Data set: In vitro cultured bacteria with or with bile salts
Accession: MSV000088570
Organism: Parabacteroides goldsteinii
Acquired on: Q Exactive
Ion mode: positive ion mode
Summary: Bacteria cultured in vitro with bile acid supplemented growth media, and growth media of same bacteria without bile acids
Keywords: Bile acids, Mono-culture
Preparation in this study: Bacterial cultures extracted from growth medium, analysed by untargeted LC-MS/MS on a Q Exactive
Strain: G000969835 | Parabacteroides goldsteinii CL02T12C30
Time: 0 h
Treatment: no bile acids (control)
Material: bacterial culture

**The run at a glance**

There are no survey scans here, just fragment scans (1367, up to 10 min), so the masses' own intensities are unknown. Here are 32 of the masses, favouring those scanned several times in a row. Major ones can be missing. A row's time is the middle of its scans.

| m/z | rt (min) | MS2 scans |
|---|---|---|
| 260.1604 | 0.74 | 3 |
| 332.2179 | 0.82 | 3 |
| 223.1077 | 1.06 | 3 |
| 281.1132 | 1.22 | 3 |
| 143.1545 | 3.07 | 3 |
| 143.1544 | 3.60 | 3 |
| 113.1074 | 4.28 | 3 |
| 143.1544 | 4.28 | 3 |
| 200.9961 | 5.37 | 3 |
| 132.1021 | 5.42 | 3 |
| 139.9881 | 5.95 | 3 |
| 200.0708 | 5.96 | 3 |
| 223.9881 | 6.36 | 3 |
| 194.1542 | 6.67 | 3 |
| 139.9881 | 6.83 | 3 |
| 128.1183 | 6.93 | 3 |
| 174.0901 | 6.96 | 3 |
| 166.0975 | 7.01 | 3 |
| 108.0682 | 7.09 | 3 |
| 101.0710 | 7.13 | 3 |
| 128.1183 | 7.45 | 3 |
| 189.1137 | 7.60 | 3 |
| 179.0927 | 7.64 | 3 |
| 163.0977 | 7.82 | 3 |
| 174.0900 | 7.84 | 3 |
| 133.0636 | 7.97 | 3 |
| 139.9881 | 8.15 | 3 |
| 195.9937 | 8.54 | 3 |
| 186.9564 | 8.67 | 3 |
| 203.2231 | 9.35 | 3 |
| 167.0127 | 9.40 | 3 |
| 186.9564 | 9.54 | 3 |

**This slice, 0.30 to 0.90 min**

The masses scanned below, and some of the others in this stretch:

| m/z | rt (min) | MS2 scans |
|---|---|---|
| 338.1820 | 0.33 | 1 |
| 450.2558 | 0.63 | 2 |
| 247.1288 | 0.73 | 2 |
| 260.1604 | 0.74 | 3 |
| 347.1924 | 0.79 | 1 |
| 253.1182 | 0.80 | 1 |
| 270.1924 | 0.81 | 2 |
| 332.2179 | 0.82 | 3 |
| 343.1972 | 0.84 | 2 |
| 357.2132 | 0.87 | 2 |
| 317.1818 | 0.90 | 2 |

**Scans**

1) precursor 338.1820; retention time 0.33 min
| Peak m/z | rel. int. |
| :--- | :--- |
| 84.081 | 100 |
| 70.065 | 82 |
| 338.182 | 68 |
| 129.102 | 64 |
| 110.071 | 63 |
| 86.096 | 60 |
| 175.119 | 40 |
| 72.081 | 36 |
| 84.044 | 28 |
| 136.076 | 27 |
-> The ion is C15H24N5O4+. Confidence 0.99.
Peak formulas, by exact mass:
- 338.182: C15H24N5O4+ (precursor)
- 175.119: C6H15N4O2+
- 136.076: C8H10NO+
- 129.102: C6H13N2O+
- 110.071: C5H8N3+
- 86.096: C5H12N+
- 84.081: C5H10N+
- 84.044: C4H6NO+
- 72.081: C4H10N+
- 70.065: C4H8N+

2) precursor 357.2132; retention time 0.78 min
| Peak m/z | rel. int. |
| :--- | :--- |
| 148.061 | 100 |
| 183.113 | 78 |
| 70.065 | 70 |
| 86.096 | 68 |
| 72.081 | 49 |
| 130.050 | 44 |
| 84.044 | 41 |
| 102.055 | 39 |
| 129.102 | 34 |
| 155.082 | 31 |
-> Likely formula C16H28N4O5 ([M+H]+, ion C16H29N4O5+). Confidence 0.90.
Peak formulas, by exact mass:
- 183.113: C9H15N2O2+
- 155.082: C7H11N2O2+
- 148.061: C5H10NO4+
- 130.050: C5H8NO3+
- 129.102: C6H13N2O+
- 102.055: C4H8NO2+
- 86.096: C5H12N+
- 84.044: C4H6NO+
- 72.081: C4H10N+
- 70.065: C4H8N+

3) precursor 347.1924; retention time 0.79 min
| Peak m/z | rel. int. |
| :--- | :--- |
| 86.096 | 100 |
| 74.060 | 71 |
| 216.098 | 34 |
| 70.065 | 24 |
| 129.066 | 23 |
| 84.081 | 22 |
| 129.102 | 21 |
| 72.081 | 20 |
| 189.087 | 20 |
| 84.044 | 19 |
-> Likely formula C14H26N4O6 ([M+H]+, ion C14H27N4O6+). Confidence 0.82.
Peak formulas, by exact mass:
- 216.098: C8H14N3O4+
- 189.087: C7H13N2O4+
- 129.102: C6H13N2O+
- 129.066: C5H9N2O2+
- 86.096: C5H12N+
- 84.081: C5H10N+
- 84.044: C4H6NO+
- 74.060: C3H8NO+
- 72.081: C4H10N+
- 70.065: C4H8N+

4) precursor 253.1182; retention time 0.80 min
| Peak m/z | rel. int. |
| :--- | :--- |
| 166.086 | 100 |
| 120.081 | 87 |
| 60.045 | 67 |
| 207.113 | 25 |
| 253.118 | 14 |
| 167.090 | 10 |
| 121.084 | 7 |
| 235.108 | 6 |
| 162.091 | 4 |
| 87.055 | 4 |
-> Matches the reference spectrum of Ser-phe. Formula C12H16N2O4, ion [M+H]+, structure NC(CO)C(=O)NC(Cc1ccccc1)C(=O)O. Regioisomers cannot be ruled out by MS2.
Peak formulas, by exact mass:
- 253.118: C12H17N2O4+ (precursor)
- 235.108: C12H15N2O3+
- 207.113: C11H15N2O2+
- 166.086: C9H12NO2+ from *NC(Cc1ccccc1)C(=O)O
- 162.091: C10H12NO+
- 120.081: C8H10N+ phenylalanine immonium
- 87.055: C3H7N2O+
- 60.045: C2H6NO+

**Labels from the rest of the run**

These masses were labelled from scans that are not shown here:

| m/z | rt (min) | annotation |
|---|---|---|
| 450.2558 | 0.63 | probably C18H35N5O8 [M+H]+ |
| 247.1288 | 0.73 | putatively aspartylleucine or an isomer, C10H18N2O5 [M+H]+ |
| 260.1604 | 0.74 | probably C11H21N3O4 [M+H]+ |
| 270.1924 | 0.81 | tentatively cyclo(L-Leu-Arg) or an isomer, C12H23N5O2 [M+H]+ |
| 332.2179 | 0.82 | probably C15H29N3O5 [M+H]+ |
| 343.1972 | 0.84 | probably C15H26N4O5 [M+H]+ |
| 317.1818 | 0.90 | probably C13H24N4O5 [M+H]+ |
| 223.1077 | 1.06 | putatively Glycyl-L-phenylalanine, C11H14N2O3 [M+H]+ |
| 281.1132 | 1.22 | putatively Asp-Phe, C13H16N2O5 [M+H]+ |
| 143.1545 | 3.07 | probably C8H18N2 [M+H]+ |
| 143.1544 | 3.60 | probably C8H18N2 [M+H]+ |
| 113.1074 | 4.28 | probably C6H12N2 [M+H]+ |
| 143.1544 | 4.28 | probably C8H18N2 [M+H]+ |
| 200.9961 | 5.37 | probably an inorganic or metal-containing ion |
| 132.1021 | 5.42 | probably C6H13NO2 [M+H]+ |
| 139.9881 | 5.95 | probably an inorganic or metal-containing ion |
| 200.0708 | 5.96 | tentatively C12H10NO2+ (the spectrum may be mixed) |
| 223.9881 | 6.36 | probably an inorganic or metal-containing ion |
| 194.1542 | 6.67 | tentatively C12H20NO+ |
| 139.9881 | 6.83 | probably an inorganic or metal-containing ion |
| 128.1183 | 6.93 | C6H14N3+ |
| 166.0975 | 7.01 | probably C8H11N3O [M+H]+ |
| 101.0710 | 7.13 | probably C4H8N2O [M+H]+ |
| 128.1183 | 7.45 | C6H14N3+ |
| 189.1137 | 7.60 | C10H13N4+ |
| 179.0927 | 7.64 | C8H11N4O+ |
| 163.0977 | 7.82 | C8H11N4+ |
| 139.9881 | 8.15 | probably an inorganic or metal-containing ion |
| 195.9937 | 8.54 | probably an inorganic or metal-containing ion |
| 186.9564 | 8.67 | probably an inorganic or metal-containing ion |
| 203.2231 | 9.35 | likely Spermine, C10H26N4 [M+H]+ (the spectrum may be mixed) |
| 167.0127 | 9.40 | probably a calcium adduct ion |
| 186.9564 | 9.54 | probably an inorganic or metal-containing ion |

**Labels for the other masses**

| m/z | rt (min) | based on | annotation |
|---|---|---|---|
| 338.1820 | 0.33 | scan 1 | C15H24N5O4+ |
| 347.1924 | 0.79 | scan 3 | probably C14H26N4O6 [M+H]+ |
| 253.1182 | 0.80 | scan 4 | putatively Ser-phe, C12H16N2O4 [M+H]+ |
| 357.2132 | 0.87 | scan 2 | probably C16H28N4O5 [M+H]+ |
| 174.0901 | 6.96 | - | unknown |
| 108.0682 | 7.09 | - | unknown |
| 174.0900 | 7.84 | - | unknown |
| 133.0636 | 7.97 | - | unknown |